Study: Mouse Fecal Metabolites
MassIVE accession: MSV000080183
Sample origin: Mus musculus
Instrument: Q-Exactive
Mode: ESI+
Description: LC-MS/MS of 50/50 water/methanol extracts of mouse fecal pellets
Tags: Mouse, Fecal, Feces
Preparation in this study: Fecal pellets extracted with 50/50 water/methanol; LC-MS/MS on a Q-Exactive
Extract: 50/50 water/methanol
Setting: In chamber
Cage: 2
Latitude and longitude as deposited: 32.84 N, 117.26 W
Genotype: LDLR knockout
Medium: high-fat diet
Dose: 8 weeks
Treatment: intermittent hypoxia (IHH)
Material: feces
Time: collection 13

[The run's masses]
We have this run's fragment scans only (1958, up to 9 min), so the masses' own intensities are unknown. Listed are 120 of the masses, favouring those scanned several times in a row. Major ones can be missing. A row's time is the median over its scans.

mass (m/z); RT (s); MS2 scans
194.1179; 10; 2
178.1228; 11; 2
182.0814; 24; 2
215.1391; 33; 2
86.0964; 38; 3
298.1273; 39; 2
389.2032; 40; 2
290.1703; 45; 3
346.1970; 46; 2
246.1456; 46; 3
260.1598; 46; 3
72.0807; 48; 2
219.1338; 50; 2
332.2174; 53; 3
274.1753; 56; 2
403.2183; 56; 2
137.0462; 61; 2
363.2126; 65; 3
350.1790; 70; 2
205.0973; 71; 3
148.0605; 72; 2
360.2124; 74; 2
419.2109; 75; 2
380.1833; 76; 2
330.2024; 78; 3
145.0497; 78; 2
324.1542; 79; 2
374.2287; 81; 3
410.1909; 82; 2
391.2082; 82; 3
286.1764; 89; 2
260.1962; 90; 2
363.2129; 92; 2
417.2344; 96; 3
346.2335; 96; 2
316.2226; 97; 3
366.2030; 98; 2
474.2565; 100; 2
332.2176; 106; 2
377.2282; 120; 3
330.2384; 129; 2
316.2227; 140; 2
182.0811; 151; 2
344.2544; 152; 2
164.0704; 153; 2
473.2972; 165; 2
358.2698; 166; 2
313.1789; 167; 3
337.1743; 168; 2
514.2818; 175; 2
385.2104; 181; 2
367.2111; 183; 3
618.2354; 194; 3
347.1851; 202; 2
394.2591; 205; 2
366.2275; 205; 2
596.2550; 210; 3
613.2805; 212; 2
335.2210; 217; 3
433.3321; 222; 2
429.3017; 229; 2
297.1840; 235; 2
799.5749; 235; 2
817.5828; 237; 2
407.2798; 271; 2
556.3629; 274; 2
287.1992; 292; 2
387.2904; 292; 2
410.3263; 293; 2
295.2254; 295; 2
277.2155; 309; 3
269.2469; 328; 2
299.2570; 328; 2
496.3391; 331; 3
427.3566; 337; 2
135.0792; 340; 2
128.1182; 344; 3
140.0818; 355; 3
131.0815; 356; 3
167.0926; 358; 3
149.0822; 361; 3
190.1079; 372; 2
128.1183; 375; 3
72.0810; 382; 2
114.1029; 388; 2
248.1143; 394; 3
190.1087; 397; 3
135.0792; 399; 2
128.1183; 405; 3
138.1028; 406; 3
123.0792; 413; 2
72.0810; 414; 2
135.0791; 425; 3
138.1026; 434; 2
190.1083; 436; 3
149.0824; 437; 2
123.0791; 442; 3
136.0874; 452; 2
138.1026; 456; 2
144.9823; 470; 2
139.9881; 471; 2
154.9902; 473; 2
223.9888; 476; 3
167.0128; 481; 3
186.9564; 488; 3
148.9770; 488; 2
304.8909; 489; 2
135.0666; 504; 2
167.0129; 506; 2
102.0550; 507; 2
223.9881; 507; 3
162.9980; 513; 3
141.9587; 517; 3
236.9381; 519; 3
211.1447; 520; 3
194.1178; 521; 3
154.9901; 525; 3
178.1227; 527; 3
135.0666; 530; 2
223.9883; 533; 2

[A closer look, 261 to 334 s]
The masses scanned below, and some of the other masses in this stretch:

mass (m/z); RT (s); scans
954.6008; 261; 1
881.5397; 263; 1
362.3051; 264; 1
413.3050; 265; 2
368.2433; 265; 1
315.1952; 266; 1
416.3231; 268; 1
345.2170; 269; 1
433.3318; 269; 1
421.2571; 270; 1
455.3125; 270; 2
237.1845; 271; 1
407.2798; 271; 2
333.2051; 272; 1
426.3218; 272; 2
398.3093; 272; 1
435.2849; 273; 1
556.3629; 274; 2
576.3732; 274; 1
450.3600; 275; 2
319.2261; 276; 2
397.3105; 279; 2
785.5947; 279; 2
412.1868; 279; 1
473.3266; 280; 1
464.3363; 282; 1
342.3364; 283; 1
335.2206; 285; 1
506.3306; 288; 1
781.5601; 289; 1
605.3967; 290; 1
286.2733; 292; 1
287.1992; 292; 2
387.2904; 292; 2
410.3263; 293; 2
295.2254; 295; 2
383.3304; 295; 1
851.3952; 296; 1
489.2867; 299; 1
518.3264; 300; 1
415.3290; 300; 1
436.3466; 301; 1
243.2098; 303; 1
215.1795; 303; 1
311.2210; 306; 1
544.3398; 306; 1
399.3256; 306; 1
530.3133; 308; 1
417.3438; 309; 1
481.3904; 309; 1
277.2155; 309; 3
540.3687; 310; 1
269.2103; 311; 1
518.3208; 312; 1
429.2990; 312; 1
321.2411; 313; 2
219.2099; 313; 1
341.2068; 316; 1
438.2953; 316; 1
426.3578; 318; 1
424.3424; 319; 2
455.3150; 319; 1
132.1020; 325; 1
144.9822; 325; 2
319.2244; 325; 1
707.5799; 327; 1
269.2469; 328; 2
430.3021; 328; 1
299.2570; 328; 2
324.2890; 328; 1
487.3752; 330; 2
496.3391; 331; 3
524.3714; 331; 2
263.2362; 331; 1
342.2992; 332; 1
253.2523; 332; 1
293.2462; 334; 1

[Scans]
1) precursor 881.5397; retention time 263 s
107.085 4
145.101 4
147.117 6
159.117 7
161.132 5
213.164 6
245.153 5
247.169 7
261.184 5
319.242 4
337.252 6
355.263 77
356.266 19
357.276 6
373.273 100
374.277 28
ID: Best ion formula, uncertain: C49H78NaO12+. Another ion of the same compound would help confirm this. Estimated probability 0.67.
Assigned peaks: 213.164: C16H21+; 161.132: C12H17+; 159.117: C12H15+; 147.117: C11H15+; 145.101: C11H13+; 107.085: C8H11+

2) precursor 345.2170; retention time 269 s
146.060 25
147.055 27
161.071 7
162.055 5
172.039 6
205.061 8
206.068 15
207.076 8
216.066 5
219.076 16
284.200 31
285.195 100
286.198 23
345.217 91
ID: C20H29N2O3+; most likely C20H28N2O3 as [M+H]+. No structure assigned. Estimated probability 0.86.
Assigned peaks: 345.217: C20H29N2O3+ precursor; 285.195: C18H25N2O+ loss of C2H4O2; 284.200: C19H26NO+ loss of CH3NO2; 219.076: C11H11N2O3+; 216.066: C12H10NO3+; 207.076: C10H11N2O3+; 205.061: C10H9N2O3+; 172.039: C10H6NO2+; 162.055: C9H8NO2+; 161.071: C9H9N2O+; 147.055: C8H7N2O+; 146.060: C9H8NO+

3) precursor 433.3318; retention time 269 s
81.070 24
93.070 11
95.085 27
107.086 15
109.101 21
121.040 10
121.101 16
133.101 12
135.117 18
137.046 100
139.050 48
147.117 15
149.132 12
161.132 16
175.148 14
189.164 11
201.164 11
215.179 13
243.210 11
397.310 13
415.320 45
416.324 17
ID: Best ion formula, uncertain: C27H45O4+. Estimated probability 0.74.
Assigned peaks: 415.320: C27H43O3+ loss of H2O; 397.310: C27H41O2+ loss of 2 H2O; 243.210: C18H27+; 215.179: C16H23+; 201.164: C15H21+; 189.164: C14H21+; 175.148: C13H19+; 161.132: C12H17+; 149.132: C11H17+; 147.117: C11H15+; 135.117: C10H15+; 133.101: C10H13+; 121.101: C9H13+; 109.101: C8H13+; 107.086: C8H11+; 95.085: C7H11+; 93.070: C7H9+; 81.070: C6H9+

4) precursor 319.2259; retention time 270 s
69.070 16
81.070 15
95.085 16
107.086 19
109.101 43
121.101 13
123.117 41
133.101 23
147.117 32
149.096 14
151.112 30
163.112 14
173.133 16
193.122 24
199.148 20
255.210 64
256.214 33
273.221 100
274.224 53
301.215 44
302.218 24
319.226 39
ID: C20H31O3+; most likely C20H30O3 as [M+H]+. No structure assigned. Estimated probability 0.78.
Chance of each structure for C20H30O3 [M+H]+: Steviol, C=C1CC23CCC4C(C)(C(=O)O)CCCC4(C)C2CCC1(O)C3 (17%); 12-Hydroxyabietic acid, CC(C)C1=CC2=CCC3C(C)(C(=O)O)CCCC3(C)C2CC1O (4%); C=CC1(C)C=C2CCC3C(C)(C(=O)O)CCCC3(C)C2CC1O (4%); none of these (75%)
Assigned peaks: 319.226: C20H31O3+ precursor; 301.215: C20H29O2+ loss of H2O; 273.221: C19H29O+ loss of CH2O2; 255.210: C19H27+ loss of CH2O2 + H2O; 199.148: C15H19+; 193.122: C12H17O2+; 173.133: C13H17+; 163.112: C11H15O+; 151.112: C10H15O+; 149.096: C10H13O+; 147.117: C11H15+; 133.101: C10H13+; 123.117: C9H15+; 121.101: C9H13+; 109.101: C8H13+; 107.086: C8H11+; 95.085: C7H11+; 81.070: C6H9+; 69.070: C5H9+

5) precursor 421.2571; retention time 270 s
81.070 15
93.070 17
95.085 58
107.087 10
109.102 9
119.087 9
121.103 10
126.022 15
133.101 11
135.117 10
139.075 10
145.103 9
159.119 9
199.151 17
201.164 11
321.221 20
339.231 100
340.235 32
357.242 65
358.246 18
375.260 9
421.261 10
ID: C24H37O6+; most likely C24H36O6 as [M+H]+. No structure assigned. Estimated probability 0.87.
Assigned peaks: 421.261: C24H37O6+ precursor; 357.242: C23H33O3+ loss of CH2O2 + H2O; 339.231: C23H31O2+; 321.221: C23H29O+; 201.164: C15H21+; 139.075: C8H11O2+; 135.117: C10H15+; 133.101: C10H13+; 109.102: C8H13+; 107.087: C8H11+; 95.085: C7H11+; 93.070: C7H9+; 81.070: C6H9+

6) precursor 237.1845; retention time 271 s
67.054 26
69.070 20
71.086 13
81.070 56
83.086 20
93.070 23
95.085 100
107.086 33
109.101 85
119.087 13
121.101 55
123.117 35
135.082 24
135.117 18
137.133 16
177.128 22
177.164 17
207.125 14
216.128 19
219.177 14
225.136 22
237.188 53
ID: Mass differences fit C2H4O2 to 177.164. Candidate ion formulas, none certain: C15H25O2+ 0.90. If C15H25O2+: fragment formulas: 177.164 C13H21+, 177.128 C12H17O+, 137.133 C10H17+, 135.117 C10H15+, 123.117 C9H15+, 121.101 C9H13+, 119.087 C9H11+, 109.101 C8H13+, 107.086 C8H11+, 95.085 C7H11+, 93.070 C7H9+, 83.086 C6H11+, 81.070 C6H9+, 71.086 C5H11+, 69.070 C5H9+, 67.054 C5H7+. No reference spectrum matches.

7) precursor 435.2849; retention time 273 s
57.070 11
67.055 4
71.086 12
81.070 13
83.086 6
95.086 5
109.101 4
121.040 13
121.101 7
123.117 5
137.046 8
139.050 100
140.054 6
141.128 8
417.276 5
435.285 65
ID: C24H39N2O5+; most likely C24H38N2O5 as [M+H]+. No structure assigned. A better scan would help confirm this. Estimated probability 0.83.
Assigned peaks: 435.285: C24H39N2O5+ precursor; 417.276: C24H37N2O4+ loss of H2O; 141.128: C9H17O+; 139.050: C6H7N2O2+; 123.117: C9H15+; 121.101: C9H13+; 121.040: C6H5N2O+; 109.101: C8H13+; 95.086: C7H11+; 83.086: C6H11+; 81.070: C6H9+; 71.086: C5H11+; 67.055: C5H7+; 57.070: C4H9+

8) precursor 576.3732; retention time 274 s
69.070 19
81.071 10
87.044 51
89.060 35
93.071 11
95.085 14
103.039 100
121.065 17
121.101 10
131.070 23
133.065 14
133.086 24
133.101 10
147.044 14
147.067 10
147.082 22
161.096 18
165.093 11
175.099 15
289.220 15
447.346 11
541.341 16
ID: C29H54NO10+; most likely C29H50O10 as [M+NH4]+. No structure assigned. Estimated probability 0.89.
Assigned peaks: 541.341: C29H49O9+ loss of H2O + NH3; 447.346: C28H47O4+; 161.096: C11H13O+; 147.044: C9H7O2+; 133.101: C10H13+; 133.086: C6H13O3+; 133.065: C9H9O+; 131.070: C6H11O3+; 121.101: C9H13+; 121.065: C8H9O+; 103.039: C4H7O3+; 95.085: C7H11+; 93.071: C7H9+; 89.060: C4H9O2+; 87.044: C4H7O2+; 81.071: C6H9+; 69.070: C5H9+

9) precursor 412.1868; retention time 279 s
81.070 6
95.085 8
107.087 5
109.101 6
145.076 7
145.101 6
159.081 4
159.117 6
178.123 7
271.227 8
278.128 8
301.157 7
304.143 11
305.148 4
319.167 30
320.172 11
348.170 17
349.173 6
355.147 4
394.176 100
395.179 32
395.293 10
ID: C22H26N3O5+; most likely C22H25N3O5 as [M+H]+. No structure assigned. Estimated probability 0.72.
Assigned peaks: 394.176: C22H24N3O4+ loss of H2O; 348.170: C21H22N3O2+ loss of CH2O2 + H2O; 304.143: C19H18N3O+; 278.128: C17H16N3O+; 178.123: C11H16NO+; 159.117: C12H15+; 159.081: C11H11O+; 145.101: C11H13+; 145.076: C9H9N2+; 109.101: C8H13+; 107.087: C8H11+; 95.085: C7H11+; 81.070: C6H9+

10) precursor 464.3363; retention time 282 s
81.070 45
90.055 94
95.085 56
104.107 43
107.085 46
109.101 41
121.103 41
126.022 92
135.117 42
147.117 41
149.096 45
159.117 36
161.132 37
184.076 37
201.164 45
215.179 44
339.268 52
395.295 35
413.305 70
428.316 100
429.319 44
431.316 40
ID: Mass differences fit 2 H2O to 428.316. Low-mass fragments fit 161.132 C12H17+, 159.117 C12H15+, 147.117 C11H15+, 135.117 C10H15+, 109.101 C8H13+, 107.085 C8H11+, 104.107 C5H14NO+, 95.085 C7H11+, 90.055 C3H8NO2+, 81.070 C6H9+. Possible markers: 104.107 (choline). Formula: undetermined. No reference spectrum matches.

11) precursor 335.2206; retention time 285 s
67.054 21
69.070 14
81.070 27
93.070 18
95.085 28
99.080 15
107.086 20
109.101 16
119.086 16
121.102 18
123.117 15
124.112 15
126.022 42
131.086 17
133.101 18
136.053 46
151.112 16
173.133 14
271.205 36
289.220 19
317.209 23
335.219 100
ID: C20H31O4+; most likely C20H30O4 as [M+H]+. No structure assigned. A better scan would help confirm this. Estimated probability 0.88.
Chance of each structure for C20H30O4 [M+H]+: C=CC1(C)CC(O)C2(CCC3C(C)(C(=O)O)CCCC3(C)C2=O)C1 (21%); CC1(C(=O)O)CCCC2(C)C3CCC4CC3(CCC12)CC4C(=O)O (9%); Agathic acid, C=C1CCC2C(C)(C(=O)O)CCCC2(C)C1CCC(C)=CC(=O)O (5%); CC12CCC3C4(C)CCCC(C)(C(=O)O)C4CCC3(C1)C(O)C2=O (4%); CC1C(=O)C23CCC4C(C)(C(=O)O)CCCC4(C)C2(O)CCC1C3 (3%); none of these (58%)
Assigned peaks: 335.219: C20H31O4+ precursor; 317.209: C20H29O3+ loss of H2O; 271.205: C19H27O+ loss of CH2O2 + H2O; 173.133: C13H17+; 151.112: C10H15O+; 133.101: C10H13+; 131.086: C10H11+; 123.117: C9H15+; 121.102: C9H13+; 119.086: C9H11+; 109.101: C8H13+; 107.086: C8H11+; 99.080: C6H11O+; 95.085: C7H11+; 93.070: C7H9+; 81.070: C6H9+; 69.070: C5H9+; 67.054: C5H7+

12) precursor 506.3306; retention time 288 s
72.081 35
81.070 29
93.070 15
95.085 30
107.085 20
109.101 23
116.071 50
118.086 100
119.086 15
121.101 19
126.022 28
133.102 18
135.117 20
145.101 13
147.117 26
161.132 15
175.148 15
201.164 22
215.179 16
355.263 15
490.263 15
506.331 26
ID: C29H48NO4S+; most likely C29H51NO6S as [M+H-2H2O]+. No structure assigned. Estimated probability 0.84.
Chance of each structure for C29H51NO6S [M+H-2H2O]+: 3alpha,7alpha-dihydroxy-5beta-cholestan-26-oyl taurine, CC(CCCC(C)C1CCC2C3C(O)CC4CC(O)CCC4(C)C3CCC12C)C(=O)NCCS(=O)(=O)O (39%); none of these (61%)
Assigned peaks: 506.331: C29H48NO4S+ precursor; 355.263: C24H35O2+; 215.179: C16H23+; 201.164: C15H21+; 175.148: C13H19+; 161.132: C12H17+; 147.117: C11H15+; 145.101: C11H13+; 135.117: C10H15+; 133.102: C10H13+; 126.022: C2H8NO3S+; 121.101: C9H13+; 119.086: C9H11+; 118.086: C5H12NO2+; 116.071: C5H10NO2+; 109.101: C8H13+; 107.085: C8H11+; 95.085: C7H11+; 93.070: C7H9+; 81.070: C6H9+; 72.081: C4H10N+

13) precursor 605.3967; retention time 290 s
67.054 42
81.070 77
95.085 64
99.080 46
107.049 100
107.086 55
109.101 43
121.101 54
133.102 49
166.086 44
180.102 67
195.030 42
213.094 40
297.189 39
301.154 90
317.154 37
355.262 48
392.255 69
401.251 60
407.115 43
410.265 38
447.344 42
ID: Low-mass fragments fit 133.102 C10H13+, 121.101 C9H13+, 109.101 C8H13+, 107.086 C8H11+, 95.085 C7H11+, 81.070 C6H9+, 67.054 C5H7+. Formula: undetermined. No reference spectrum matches.

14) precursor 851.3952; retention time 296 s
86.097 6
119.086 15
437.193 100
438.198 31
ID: Low-mass fragments fit 119.086 C9H11+, 86.097 C5H12N+. Formula: undetermined. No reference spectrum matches.

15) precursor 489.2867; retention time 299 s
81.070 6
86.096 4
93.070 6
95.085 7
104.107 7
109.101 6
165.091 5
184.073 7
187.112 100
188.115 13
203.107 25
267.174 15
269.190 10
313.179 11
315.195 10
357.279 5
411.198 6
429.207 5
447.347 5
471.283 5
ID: Best ion formula, uncertain: C28H41O7+. Estimated probability 0.69.
Assigned peaks: 357.279: C24H37O2+; 315.195: C20H27O3+; 313.179: C20H25O3+; 269.190: C19H25O+; 267.174: C19H23O+; 203.107: C13H15O2+; 187.112: C13H15O+; 165.091: C10H13O2+; 109.101: C8H13+; 95.085: C7H11+; 93.070: C7H9+; 81.070: C6H9+

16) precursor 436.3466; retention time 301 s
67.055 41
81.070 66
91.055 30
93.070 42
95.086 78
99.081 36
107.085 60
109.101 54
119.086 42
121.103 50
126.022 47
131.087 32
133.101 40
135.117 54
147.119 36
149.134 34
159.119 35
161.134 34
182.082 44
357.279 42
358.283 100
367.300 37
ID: Best ion formula, uncertain: C26H46NO4+. Estimated probability 0.78.
Assigned peaks: 357.279: C24H37O2+; 182.082: C9H12NO3+; 135.117: C10H15+; 133.101: C10H13+; 119.086: C9H11+; 109.101: C8H13+; 107.085: C8H11+; 99.081: C6H11O+; 95.086: C7H11+; 93.070: C7H9+; 91.055: C7H7+; 81.070: C6H9+; 67.055: C5H7+

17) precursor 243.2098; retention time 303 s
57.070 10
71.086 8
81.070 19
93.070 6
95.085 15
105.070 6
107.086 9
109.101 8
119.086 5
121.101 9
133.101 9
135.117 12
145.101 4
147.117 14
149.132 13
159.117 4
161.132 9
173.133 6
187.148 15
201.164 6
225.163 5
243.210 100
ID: Mass differences fit C3H6 to 201.164, C4H8 to 187.148. Low-mass fragments fit 173.133 C13H17+, 161.132 C12H17+, 159.117 C12H15+, 149.132 C11H17+, 147.117 C11H15+, 145.101 C11H13+, 135.117 C10H15+, 133.101 C10H13+, 121.101 C9H13+, 119.086 C9H11+, 109.101 C8H13+, 107.086 C8H11+, 105.070 C8H9+, 95.085 C7H11+, 93.070 C7H9+, 81.070 C6H9+, 71.086 C5H11+, 57.070 C4H9+. Formula: undetermined. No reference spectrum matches.

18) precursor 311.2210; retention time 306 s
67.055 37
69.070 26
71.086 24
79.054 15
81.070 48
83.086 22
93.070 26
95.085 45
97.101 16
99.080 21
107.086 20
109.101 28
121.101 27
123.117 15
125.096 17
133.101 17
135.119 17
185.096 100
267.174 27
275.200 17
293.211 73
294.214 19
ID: The ion is C18H31O4+. Estimated probability 1.00.
Assigned peaks: 293.211: C18H29O3+ loss of H2O; 275.200: C18H27O2+ loss of 2 H2O; 133.101: C10H13+; 125.096: C8H13O+; 123.117: C9H15+; 121.101: C9H13+; 109.101: C8H13+; 107.086: C8H11+; 99.080: C6H11O+; 97.101: C7H13+; 95.085: C7H11+; 93.070: C7H9+; 83.086: C6H11+; 81.070: C6H9+; 79.054: C6H7+; 71.086: C5H11+; 69.070: C5H9+; 67.055: C5H7+

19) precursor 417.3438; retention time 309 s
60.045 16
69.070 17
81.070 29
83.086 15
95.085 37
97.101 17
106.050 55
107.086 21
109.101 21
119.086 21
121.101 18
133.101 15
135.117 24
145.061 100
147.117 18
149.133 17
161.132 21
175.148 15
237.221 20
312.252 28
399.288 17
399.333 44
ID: Mass differences fit H2O to 399.333. Low-mass fragments fit 161.132 C12H17+, 149.133 C11H17+, 147.117 C11H15+, 135.117 C10H15+, 133.101 C10H13+, 121.101 C9H13+, 119.086 C9H11+, 109.101 C8H13+, 107.086 C8H11+, 106.050 C3H8NO3+, 97.101 C7H13+, 95.085 C7H11+, 83.086 C6H11+, 81.070 C6H9+, 69.070 C5H9+, 60.045 C2H6NO+. Formula: undetermined. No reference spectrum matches.

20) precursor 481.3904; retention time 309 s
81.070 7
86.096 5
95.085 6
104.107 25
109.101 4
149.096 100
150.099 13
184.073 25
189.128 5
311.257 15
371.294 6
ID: Low-mass fragments fit 104.107 C5H14NO+, 95.085 C7H11+, 86.096 C5H12N+, 81.070 C6H9+. Possible markers: 104.107 (choline). Formula: undetermined. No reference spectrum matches.

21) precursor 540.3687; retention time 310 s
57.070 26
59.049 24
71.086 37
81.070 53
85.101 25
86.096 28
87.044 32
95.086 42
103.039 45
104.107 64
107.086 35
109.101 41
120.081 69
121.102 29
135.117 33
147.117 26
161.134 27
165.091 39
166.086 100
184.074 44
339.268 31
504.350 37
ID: Mass differences fit 2 H2O to 504.350. Low-mass fragments fit 147.117 C11H15+, 135.117 C10H15+, 121.102 C9H13+, 120.081 C8H10N+, 109.101 C8H13+, 107.086 C8H11+, 104.107 C5H14NO+, 103.039 C4H7O3+, 95.086 C7H11+, 87.044 C4H7O2+, 86.096 C5H12N+, 85.101 C6H13+, 81.070 C6H9+, 71.086 C5H11+, 59.049 C3H7O+, 57.070 C4H9+. Possible markers: 120.081 (phenylalanine immonium), 104.107 (choline). Formula: undetermined. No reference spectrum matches. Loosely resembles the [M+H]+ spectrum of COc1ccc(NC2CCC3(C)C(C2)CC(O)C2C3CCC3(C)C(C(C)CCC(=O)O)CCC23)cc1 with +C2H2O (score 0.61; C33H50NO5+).

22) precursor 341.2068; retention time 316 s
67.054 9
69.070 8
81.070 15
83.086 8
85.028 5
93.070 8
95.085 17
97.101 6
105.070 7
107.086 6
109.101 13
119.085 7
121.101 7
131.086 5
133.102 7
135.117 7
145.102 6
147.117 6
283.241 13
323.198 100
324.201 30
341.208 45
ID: C20H30NaO3+; most likely C20H30O3 as [M+Na]+. No structure assigned. A better scan would help confirm this. Estimated probability 0.72.
Assigned peaks: 341.208: C20H30NaO3+ precursor; 323.198: C20H28NaO2+ loss of H2O; 147.117: C11H15+; 145.102: C11H13+; 135.117: C10H15+; 133.102: C10H13+; 131.086: C10H11+; 121.101: C9H13+; 119.085: C9H11+; 109.101: C8H13+; 107.086: C8H11+; 105.070: C8H9+; 97.101: C7H13+; 95.085: C7H11+; 93.070: C7H9+; 85.028: C4H5O2+; 83.086: C6H11+; 81.070: C6H9+; 69.070: C5H9+; 67.054: C5H7+

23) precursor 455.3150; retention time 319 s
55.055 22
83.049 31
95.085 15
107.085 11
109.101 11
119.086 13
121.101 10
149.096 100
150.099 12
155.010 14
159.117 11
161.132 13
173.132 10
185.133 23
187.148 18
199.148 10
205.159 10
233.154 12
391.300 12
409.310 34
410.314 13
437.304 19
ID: C29H43O4+; most likely C29H42O4 as [M+H]+. No structure assigned. Estimated probability 0.84.
Assigned peaks: 437.304: C29H41O3+ loss of H2O; 409.310: C28H41O2+ loss of CH2O2; 391.300: C28H39O+ loss of CH2O2 + H2O; 233.154: C15H21O2+; 205.159: C14H21O+; 199.148: C15H19+; 187.148: C14H19+; 185.133: C14H17+; 173.132: C13H17+; 161.132: C12H17+; 159.117: C12H15+; 149.096: C10H13O+; 121.101: C9H13+; 119.086: C9H11+; 109.101: C8H13+; 107.085: C8H11+; 95.085: C7H11+; 83.049: C5H7O+; 55.055: C4H7+

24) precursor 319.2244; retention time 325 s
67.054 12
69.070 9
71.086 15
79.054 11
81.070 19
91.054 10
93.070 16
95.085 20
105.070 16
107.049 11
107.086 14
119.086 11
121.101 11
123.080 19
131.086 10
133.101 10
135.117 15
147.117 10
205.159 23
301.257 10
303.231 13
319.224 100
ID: Low-mass fragments fit 147.117 C11H15+, 135.117 C10H15+, 133.101 C10H13+, 131.086 C10H11+, 121.101 C9H13+, 119.086 C9H11+, 107.086 C8H11+, 105.070 C8H9+, 95.085 C7H11+, 93.070 C7H9+, 91.054 C7H7+, 81.070 C6H9+, 79.054 C6H7+, 71.086 C5H11+, 69.070 C5H9+, 67.054 C5H7+. Possible markers: 91.054 (benzyl or tropylium). Candidate ion formulas, none certain: C20H31O3+ 0.33. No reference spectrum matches. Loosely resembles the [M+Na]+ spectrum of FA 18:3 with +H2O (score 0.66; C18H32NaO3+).

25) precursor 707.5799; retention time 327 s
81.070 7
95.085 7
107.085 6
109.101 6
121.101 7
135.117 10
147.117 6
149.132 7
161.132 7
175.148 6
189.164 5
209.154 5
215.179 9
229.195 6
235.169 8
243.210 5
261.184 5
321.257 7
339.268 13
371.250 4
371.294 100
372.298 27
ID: Candidate ion formulas, none certain: C43H79O7+ 0.62. Top candidate: [M+H]+ of C43H78O7. If C43H79O7+: peaks explained: 371.294 C25H39O2+, 339.268 C24H35O+, 321.257 C24H33+, 261.184 C17H25O2+, 243.210 C18H27+, 235.169 C15H23O2+, 229.195 C17H25+, 215.179 C16H23+, 209.154 C13H21O2+, 189.164 C14H21+, 175.148 C13H19+, 161.132 C12H17+, 149.132 C11H17+, 147.117 C11H15+, 135.117 C10H15+, 121.101 C9H13+, 109.101 C8H13+, 107.085 C8H11+, 95.085 C7H11+, 81.070 C6H9+. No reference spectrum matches.

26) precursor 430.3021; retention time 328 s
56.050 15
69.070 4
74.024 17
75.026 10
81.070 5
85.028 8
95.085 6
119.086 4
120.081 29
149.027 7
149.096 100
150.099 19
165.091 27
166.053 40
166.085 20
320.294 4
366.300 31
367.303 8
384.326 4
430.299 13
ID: C23H44NO4S+; most likely C23H43NO4S as [M+H]+. No structure assigned. Estimated probability 0.78.
Assigned peaks: 430.299: C23H44NO4S+ precursor; 366.300: C22H40NO3+ loss of CH4OS; 320.294: C21H38NO+; 166.085: C9H12NO2+; 166.053: C5H12NO3S+; 165.091: C10H13O2+; 149.096: C10H13O+; 149.027: C5H9O3S+; 120.081: C8H10N+; 119.086: C9H11+; 95.085: C7H11+; 85.028: C4H5O2+; 81.070: C6H9+; 75.026: C3H7S+; 74.024: C2H4NO2+; 69.070: C5H9+; 56.050: C3H6N+

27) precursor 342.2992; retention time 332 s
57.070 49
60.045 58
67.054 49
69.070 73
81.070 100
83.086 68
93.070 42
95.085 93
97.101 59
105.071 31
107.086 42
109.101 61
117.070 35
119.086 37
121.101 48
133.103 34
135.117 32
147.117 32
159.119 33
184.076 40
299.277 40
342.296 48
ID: Candidate ion formulas, none certain: C20H40NO3+ 0.58. Top candidate: [M+H]+ of C20H39NO3. If C20H40NO3+: assigned ions: 147.117 C11H15+, 135.117 C10H15+, 121.101 C9H13+, 119.086 C9H11+, 117.070 C9H9+, 109.101 C8H13+, 107.086 C8H11+, 105.071 C8H9+, 97.101 C7H13+, 95.085 C7H11+, 93.070 C7H9+, 83.086 C6H11+, 81.070 C6H9+, 69.070 C5H9+, 67.054 C5H7+, 60.045 C2H6NO+, 57.070 C4H9+. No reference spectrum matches.

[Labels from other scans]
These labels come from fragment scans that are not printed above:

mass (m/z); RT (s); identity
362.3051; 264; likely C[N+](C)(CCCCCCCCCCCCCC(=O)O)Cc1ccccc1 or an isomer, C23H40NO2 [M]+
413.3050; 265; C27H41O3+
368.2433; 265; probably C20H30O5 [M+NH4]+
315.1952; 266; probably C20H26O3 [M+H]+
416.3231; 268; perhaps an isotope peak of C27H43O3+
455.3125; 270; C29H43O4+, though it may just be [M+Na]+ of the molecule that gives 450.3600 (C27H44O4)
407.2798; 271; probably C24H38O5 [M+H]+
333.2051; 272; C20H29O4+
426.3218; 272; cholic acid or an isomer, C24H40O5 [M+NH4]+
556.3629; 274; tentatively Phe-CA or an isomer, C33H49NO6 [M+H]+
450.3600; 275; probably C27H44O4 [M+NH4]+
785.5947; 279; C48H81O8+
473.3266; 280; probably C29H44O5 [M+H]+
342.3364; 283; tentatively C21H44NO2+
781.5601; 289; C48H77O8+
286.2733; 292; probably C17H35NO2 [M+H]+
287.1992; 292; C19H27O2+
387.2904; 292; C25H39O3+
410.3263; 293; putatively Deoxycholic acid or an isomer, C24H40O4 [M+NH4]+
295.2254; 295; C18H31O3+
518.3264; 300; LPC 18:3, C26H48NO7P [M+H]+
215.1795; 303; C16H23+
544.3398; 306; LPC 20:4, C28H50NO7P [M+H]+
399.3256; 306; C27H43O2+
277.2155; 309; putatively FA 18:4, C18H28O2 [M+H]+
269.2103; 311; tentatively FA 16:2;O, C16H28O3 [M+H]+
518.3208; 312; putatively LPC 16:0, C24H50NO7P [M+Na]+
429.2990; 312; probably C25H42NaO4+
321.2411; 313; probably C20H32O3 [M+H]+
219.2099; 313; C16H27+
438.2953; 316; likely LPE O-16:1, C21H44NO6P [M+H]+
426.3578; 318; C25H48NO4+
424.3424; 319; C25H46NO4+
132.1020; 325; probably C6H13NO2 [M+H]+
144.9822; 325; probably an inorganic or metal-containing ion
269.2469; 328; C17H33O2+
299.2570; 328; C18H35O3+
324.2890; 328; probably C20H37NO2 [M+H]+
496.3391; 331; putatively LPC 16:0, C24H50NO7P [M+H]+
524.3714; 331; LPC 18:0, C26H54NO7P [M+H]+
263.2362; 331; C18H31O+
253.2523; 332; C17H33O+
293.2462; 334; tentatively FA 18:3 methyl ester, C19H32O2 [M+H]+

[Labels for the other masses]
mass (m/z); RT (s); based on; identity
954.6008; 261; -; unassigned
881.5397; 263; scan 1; tentatively C49H78NaO12+
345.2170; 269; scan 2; probably C20H28N2O3 [M+H]+
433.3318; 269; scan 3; tentatively C27H45O4+
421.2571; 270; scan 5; probably C24H36O6 [M+H]+
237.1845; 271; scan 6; unassigned
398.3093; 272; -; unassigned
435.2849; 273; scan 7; probably C24H38N2O5 [M+H]+
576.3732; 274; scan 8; probably C29H50O10 [M+NH4]+
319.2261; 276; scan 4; probably C20H30O3 [M+H]+
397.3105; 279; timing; probably [M+H-2H2O]+ of the molecule that gives 450.3600 (C27H44O4)
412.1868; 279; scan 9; probably C22H25N3O5 [M+H]+
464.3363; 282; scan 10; unassigned
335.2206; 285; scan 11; probably C20H30O4 [M+H]+
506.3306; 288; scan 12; probably C29H51NO6S [M+H-2H2O]+
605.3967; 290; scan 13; unassigned
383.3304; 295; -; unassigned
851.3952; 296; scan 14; unassigned
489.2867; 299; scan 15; tentatively C28H41O7+
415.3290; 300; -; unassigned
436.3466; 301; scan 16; tentatively C26H46NO4+
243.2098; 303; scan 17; unassigned
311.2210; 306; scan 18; C18H31O4+
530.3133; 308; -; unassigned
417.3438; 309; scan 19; unassigned
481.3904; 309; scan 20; unassigned
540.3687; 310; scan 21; unassigned
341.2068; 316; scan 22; probably C20H30O3 [M+Na]+
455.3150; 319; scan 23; probably C29H42O4 [M+H]+
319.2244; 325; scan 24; unassigned
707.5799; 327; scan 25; unassigned
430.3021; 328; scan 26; probably C23H43NO4S [M+H]+
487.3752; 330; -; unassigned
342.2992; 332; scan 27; unassigned

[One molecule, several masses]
- At 275 s, 2 masses probably come from one molecule, C27H44O4: 450.3600 [M+NH4]+ and 397.3105 [M+H-2H2O]+.